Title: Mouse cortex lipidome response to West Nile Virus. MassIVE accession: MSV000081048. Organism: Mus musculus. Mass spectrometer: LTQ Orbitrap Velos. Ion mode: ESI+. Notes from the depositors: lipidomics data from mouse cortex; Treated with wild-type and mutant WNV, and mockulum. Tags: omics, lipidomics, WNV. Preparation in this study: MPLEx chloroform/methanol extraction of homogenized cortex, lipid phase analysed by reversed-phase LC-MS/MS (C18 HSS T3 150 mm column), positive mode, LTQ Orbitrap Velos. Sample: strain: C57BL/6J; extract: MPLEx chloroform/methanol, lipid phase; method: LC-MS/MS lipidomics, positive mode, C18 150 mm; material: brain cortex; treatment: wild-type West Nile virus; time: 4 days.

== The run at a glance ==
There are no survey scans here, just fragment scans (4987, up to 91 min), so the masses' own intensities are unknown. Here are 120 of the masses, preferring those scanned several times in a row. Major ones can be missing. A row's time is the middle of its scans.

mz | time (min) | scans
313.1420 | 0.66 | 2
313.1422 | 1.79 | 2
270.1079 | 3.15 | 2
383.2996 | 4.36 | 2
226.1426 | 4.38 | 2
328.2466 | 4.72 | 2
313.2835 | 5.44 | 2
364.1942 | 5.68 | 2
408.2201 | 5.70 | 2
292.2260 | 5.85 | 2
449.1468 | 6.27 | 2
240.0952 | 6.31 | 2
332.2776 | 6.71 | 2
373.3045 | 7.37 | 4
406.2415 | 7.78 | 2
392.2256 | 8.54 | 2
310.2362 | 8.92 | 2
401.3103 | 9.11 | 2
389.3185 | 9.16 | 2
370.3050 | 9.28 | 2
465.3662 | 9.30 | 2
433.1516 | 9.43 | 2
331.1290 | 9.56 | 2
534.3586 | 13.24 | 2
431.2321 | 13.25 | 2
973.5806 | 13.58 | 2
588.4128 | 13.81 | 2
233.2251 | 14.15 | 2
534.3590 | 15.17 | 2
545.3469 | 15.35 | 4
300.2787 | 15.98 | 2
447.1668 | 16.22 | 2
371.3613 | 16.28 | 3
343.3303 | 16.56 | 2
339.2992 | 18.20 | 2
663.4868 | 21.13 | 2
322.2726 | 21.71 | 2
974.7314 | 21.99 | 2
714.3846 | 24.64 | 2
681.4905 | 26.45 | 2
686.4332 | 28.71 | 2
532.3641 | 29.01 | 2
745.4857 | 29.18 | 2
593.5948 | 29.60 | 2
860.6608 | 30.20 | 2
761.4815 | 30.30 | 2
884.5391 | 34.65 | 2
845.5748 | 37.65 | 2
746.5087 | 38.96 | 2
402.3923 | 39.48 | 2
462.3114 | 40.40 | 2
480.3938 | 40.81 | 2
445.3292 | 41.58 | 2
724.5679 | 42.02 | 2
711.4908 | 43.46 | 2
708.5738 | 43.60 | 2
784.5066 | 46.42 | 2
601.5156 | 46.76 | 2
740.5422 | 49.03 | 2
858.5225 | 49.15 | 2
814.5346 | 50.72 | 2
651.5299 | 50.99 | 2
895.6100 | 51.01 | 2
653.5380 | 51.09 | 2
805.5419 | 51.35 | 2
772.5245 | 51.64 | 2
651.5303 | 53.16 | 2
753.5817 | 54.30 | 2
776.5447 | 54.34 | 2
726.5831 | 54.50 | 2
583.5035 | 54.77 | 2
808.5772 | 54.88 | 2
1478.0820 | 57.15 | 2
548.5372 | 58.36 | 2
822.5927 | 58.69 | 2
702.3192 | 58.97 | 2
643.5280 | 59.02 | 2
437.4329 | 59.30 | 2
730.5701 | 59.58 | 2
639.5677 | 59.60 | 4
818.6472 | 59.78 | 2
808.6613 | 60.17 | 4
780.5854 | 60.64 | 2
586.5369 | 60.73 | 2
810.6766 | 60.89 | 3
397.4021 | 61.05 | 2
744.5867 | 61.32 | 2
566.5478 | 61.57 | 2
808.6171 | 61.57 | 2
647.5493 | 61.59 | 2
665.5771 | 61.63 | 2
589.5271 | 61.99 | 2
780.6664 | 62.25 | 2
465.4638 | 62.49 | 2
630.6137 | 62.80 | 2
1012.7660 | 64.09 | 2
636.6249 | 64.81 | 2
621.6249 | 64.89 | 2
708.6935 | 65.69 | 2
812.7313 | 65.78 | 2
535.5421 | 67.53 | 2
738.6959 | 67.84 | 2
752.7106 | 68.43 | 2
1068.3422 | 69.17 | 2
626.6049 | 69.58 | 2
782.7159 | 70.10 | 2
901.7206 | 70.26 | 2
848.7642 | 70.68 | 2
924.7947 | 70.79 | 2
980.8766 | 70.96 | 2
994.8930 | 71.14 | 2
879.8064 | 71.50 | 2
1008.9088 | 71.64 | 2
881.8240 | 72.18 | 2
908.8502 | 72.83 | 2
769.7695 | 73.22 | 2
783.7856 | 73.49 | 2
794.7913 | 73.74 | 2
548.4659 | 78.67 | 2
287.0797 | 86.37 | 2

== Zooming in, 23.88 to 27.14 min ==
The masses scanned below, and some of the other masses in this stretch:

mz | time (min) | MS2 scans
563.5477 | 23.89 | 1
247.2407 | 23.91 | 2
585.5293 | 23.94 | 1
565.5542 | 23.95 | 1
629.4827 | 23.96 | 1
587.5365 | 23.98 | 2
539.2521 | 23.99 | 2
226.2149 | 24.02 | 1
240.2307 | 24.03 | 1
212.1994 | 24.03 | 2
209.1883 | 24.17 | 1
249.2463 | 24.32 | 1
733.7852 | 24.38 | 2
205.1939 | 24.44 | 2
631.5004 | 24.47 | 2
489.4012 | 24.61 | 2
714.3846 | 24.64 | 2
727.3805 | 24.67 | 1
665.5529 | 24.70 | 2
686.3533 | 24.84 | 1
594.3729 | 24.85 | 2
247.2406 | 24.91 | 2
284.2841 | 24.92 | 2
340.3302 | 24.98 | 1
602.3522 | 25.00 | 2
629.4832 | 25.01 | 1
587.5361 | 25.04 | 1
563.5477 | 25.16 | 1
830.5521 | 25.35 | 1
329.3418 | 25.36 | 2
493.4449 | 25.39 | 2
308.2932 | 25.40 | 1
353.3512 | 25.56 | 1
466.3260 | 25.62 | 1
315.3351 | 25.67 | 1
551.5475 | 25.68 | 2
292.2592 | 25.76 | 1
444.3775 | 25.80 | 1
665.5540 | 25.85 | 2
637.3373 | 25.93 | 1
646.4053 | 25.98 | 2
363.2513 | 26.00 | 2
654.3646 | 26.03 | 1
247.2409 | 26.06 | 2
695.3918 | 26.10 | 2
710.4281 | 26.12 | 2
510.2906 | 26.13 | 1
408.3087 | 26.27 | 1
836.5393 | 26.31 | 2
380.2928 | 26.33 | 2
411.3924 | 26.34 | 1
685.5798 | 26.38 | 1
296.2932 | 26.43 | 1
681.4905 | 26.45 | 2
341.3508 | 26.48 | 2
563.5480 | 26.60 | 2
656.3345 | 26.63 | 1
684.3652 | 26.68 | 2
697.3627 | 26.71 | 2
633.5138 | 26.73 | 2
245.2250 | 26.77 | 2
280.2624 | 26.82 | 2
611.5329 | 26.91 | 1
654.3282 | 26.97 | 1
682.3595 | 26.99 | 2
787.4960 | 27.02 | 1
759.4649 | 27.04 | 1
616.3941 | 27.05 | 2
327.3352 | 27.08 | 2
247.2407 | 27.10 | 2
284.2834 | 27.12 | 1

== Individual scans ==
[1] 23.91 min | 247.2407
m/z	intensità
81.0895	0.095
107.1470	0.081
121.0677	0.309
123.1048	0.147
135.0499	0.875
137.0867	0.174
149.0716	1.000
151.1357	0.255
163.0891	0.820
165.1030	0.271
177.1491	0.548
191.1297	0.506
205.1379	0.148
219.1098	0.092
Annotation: Composition C18H31+; not identified further. This scan alone may not settle the call. Some main peaks are unassigned, so the spectrum may be mixed.

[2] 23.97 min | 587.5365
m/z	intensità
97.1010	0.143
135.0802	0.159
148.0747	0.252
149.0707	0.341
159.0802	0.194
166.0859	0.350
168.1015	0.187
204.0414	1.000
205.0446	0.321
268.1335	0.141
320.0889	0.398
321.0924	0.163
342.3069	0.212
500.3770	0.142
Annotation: Small ions: 135.0802 C9H11O+, 97.1010 C7H13+. No confident formula. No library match.

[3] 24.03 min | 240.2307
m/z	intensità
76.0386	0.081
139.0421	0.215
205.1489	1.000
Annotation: Tentative composition C15H30NO+. Some main peaks are unassigned, so the spectrum may be mixed.

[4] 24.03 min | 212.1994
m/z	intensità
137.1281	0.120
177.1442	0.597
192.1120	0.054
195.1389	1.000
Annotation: Tentative composition C13H26NO+. Some main peaks are unassigned, so the spectrum may be mixed.

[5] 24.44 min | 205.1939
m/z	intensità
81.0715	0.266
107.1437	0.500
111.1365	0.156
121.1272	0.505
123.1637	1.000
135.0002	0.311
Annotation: Tentative composition C15H25+. Some main peaks are unassigned, so the spectrum may be mixed.

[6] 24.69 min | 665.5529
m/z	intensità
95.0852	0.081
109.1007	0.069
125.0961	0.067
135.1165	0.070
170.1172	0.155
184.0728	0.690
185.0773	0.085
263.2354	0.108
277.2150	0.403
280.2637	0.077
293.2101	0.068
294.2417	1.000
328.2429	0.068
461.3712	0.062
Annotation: Small ions: 170.1172 C9H16NO2+, 135.1165 C10H15+, 125.0961 C8H13O+, 109.1007 C8H13+, 95.0852 C7H11+. No confident formula. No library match.

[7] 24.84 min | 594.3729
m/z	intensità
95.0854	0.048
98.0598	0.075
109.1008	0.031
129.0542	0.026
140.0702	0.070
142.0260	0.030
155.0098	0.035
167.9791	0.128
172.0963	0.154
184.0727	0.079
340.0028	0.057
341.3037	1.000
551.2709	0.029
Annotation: Assigned product ions: 341.3037 C21H41O3+, 184.0727 C5H15NO4P+, 172.0963 C8H14NO3+, 98.0598 C5H8NO+. A weak lead: PE 24:1;O, C29H56NO9P, [M+H]+.

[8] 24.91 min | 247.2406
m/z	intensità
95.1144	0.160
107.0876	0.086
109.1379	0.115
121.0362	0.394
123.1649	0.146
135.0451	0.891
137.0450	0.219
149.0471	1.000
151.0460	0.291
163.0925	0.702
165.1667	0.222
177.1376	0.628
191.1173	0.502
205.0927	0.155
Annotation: Composition C18H31+; not identified further. This scan alone may not settle the call. Some main peaks are unassigned, so the spectrum may be mixed.

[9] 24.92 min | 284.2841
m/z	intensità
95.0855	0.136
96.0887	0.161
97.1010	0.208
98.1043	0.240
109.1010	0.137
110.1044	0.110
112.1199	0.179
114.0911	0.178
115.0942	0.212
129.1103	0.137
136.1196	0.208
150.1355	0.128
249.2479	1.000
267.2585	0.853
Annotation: Mass differences fit NH3 to 267.2585, H2O + NH3 to 249.2479. No confident formula. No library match.

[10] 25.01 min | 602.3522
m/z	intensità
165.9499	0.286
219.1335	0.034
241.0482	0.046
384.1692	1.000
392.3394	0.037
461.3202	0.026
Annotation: Likely Cn1c(=O)n(Cc2cc(C(C)(C)C)c(O)c(C(C)(C)C)c2)c(=O)n(Cc2cc(C(C)(C)C)c(O)c(C(C)(C)C)c2)c1=O (C34H49N3O5, [M+Na]+). This scan alone may not settle the call.
Structure candidates for C34H49N3O5 [M+Na]+, most likely first: Cn1c(=O)n(Cc2cc(C(C)(C)C)c(O)c(C(C)(C)C)c2)c(=O)n(Cc2cc(C(C)(C)C)c(O)c(C(C)(C)C)c2)c1=O 0.73; something else 0.27

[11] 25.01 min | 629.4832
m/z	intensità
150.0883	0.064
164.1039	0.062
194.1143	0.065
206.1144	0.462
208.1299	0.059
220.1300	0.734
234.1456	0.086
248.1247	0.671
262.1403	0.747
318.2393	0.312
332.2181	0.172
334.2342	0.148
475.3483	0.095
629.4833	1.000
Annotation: Fragments: 332.2181 C18H31NNaO3+, 318.2393 C18H33NNaO2+, 262.1403 C13H21NNaO3+, 248.1247 C12H19NNaO3+, 220.1300 C11H19NNaO2+, 206.1144 C10H17NNaO2+. Likely formula C36H66N2O5 ([M+Na]+, ion C36H66N2NaO5+).

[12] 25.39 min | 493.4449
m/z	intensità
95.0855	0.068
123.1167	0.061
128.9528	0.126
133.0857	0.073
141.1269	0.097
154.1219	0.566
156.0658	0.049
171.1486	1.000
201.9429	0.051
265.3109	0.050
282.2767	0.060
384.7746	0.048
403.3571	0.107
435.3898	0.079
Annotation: Small ions: 141.1269 C9H17O+, 133.0857 C6H13O3+, 123.1167 C9H15+, 95.0855 C7H11+. Formula candidates: C29H57N4O2+ 0.09. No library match.

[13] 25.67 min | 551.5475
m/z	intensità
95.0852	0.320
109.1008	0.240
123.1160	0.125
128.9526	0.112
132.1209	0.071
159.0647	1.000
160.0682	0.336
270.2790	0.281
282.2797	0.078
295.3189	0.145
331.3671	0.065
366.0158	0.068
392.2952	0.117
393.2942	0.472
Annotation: Tentative composition C35H71N2O2+. This scan alone may not settle the call.

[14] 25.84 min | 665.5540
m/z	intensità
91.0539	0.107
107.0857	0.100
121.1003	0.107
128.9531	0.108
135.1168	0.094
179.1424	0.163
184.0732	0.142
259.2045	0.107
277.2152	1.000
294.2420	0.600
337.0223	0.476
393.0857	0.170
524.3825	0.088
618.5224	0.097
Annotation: Small ions: 135.1168 C10H15+, 121.1003 C9H13+, 107.0857 C8H11+, 91.0539 C7H7+. No confident formula. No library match.

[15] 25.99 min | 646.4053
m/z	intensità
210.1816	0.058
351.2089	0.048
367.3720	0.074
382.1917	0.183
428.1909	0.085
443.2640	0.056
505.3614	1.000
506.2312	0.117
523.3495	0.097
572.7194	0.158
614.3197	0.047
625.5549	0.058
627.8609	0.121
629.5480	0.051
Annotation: Tentative composition C33H61NO9P+. This scan alone may not settle the call.

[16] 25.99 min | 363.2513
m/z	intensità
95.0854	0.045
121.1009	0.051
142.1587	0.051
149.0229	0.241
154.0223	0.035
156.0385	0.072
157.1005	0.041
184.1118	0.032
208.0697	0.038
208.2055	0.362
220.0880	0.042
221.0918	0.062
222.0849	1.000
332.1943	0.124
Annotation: Tentative composition C22H35O4+. This scan alone may not settle the call. Some main peaks are unassigned, so the spectrum may be mixed.

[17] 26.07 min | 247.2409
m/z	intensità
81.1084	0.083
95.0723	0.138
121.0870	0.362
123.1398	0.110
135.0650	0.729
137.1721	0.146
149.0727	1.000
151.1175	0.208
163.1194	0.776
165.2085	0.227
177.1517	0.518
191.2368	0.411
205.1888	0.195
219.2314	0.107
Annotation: Composition C18H31+; not identified further. This scan alone may not settle the call. Some main peaks are unassigned, so the spectrum may be mixed.

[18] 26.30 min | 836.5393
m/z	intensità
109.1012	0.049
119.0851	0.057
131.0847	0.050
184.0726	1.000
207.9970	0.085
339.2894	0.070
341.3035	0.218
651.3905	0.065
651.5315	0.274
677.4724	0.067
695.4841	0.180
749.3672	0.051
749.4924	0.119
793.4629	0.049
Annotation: Fragment formulas: 341.3035 C21H41O3+, 339.2894 C21H39O3+, 184.0726 C5H15NO4P+. Likely the lipid PS 40:6 (C46H78NO10P, [M+H]+).

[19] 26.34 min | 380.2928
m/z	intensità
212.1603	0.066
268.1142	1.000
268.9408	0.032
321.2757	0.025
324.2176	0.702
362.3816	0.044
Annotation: Composition C26H38NO+; not identified further. This scan alone may not settle the call. Some main peaks are unassigned, so the spectrum may be mixed.

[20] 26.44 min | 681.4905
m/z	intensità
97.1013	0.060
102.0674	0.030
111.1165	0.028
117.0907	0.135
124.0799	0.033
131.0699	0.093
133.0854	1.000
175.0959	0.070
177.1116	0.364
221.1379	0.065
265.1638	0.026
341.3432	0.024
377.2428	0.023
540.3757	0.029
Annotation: Small ions: 133.0854 C6H13O3+, 131.0699 C6H11O3+, 117.0907 C6H13O2+, 97.1013 C7H13+. Possible markers: 133.0854 (polyethylene glycol unit). No confident formula. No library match.

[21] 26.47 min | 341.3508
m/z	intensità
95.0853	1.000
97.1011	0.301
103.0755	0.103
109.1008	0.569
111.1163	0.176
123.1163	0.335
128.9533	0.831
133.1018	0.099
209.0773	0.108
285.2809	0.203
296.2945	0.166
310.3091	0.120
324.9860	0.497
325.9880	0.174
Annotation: Mass differences fit CH5N to 310.3091, C2H7N to 296.2945. Tentative composition C21H45N2O+.
Structure candidates for C21H44N2O [M+H]+, most likely first: N-[3-(dimethylamino)propyl]hexadecanamide, CCCCCCCCCCCCCCCC(=O)NCCCN(C)C 0.15; something else 0.85

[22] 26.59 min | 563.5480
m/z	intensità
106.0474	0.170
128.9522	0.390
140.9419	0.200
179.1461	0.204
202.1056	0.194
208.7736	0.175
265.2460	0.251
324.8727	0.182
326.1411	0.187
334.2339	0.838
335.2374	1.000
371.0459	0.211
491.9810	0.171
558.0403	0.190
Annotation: Tentative composition C36H71N2O2+. This ion alone may not settle the call. Some main peaks are unassigned, so the spectrum may be mixed.

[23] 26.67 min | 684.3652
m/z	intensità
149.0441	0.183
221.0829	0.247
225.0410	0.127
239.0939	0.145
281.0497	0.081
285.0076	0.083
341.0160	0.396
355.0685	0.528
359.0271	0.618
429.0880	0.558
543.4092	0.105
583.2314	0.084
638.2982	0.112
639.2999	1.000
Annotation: Likely siloxane background ion.

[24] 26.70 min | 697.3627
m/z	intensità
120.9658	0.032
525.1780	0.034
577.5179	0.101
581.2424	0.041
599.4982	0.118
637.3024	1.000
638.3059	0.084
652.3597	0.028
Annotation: Formula candidates: C32H57O16+ 0.12. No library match.

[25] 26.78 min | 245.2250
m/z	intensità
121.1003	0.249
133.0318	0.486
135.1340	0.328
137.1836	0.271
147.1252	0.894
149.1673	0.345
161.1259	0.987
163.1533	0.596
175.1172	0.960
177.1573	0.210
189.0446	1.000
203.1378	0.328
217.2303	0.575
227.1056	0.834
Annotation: Composition C18H29+; not identified further. This scan alone may not settle the call. Some main peaks are unassigned, so the spectrum may be mixed.

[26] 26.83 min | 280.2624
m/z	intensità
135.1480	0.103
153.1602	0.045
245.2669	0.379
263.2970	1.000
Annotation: Composition C18H34NO+; not identified further. This scan alone may not settle the call. Some main peaks are unassigned, so the spectrum may be mixed.

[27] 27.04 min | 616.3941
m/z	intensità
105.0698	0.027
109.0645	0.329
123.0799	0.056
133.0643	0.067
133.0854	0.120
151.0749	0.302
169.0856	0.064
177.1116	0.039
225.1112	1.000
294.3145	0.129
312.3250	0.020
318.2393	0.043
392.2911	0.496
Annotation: Tentative composition C32H59NO8P+.

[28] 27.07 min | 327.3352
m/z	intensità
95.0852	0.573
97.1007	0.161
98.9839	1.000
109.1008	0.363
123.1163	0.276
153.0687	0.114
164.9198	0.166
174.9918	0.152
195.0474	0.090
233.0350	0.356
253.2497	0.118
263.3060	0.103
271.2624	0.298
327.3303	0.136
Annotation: Small ions: 123.1163 C9H15+, 109.1008 C8H13+, 97.1007 C7H13+, 95.0852 C7H11+. No confident formula. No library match.

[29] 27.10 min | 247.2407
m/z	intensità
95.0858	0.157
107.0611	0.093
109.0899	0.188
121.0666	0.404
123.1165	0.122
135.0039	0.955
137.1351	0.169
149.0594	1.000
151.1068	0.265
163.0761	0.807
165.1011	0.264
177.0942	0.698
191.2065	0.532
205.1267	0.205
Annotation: Composition C18H31+; not identified further. This scan alone may not settle the call. Some main peaks are unassigned, so the spectrum may be mixed.

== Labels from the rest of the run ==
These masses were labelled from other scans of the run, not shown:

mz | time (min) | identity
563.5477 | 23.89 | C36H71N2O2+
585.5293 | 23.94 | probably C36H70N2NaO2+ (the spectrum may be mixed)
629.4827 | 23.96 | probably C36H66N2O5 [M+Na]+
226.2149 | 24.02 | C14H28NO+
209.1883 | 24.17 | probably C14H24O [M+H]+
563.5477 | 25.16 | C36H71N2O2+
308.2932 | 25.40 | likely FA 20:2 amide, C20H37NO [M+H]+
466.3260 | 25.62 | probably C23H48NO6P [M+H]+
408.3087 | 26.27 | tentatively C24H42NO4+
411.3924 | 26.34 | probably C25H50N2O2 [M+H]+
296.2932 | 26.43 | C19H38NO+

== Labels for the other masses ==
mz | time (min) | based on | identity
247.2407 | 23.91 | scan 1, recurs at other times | probably C18H31+ (the spectrum may be mixed) (perhaps background, or a peak's tail)
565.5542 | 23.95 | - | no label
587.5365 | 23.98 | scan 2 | no label
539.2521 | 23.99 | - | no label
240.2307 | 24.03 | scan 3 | tentatively C15H30NO+ (the spectrum may be mixed)
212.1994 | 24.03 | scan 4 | tentatively C13H26NO+ (the spectrum may be mixed)
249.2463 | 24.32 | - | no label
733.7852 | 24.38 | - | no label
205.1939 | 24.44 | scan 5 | tentatively C15H25+ (the spectrum may be mixed)
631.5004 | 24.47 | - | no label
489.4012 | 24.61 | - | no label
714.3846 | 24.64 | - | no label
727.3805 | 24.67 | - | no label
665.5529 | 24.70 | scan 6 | no label
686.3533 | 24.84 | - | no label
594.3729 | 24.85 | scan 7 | tentatively PE 24:1;O, C29H56NO9P [M+H]+
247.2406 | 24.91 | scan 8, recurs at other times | probably C18H31+ (the spectrum may be mixed) (perhaps background, or a peak's tail)
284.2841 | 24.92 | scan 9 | no label
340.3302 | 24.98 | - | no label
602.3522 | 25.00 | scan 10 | likely Cn1c(=O)n(Cc2cc(C(C)(C)C)c(O)c(C(C)(C)C)c2)c(=O)n(Cc2cc(C(C)(C)C)c(O)c(C(C)(C)C)c2)c1=O, C34H49N3O5 [M+Na]+, usually a lab contaminant
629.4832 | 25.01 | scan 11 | probably C36H66N2O5 [M+Na]+
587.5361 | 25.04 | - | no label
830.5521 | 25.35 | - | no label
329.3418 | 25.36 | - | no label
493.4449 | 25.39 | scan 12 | no label
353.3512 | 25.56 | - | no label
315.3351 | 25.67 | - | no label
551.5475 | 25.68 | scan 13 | tentatively C35H71N2O2+
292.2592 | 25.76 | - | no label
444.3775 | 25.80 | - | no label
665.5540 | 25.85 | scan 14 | no label
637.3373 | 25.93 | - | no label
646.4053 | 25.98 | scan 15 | tentatively C33H61NO9P+
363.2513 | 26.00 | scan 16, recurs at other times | tentatively C22H35O4+ (the spectrum may be mixed) (perhaps background, or a peak's tail)
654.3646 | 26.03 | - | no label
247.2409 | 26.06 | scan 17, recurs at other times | probably C18H31+ (the spectrum may be mixed) (perhaps background, or a peak's tail)
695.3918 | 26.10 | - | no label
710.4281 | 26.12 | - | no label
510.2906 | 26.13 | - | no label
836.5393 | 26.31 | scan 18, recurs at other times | likely PS 40:6, C46H78NO10P [M+H]+ (perhaps background, or a peak's tail)
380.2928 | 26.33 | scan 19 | probably C26H38NO+ (the spectrum may be mixed)
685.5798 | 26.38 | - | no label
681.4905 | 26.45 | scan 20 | no label
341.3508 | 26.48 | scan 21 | tentatively C21H45N2O+
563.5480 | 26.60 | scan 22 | tentatively C36H71N2O2+ (the spectrum may be mixed)
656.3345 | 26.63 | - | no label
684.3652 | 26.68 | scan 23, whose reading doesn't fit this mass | no label
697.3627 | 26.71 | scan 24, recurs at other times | no label (perhaps background, or a peak's tail)
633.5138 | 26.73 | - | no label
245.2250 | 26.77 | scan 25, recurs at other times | probably C18H29+ (the spectrum may be mixed) (perhaps background, or a peak's tail)
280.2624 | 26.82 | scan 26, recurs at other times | probably C18H34NO+ (the spectrum may be mixed) (perhaps background, or a peak's tail)
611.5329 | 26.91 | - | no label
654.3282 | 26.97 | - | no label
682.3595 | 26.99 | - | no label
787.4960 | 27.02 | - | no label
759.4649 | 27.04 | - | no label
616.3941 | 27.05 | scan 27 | tentatively C32H59NO8P+
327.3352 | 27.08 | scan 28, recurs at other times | no label (perhaps background, or a peak's tail)
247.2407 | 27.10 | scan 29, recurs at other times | probably C18H31+ (the spectrum may be mixed) (perhaps background, or a peak's tail)
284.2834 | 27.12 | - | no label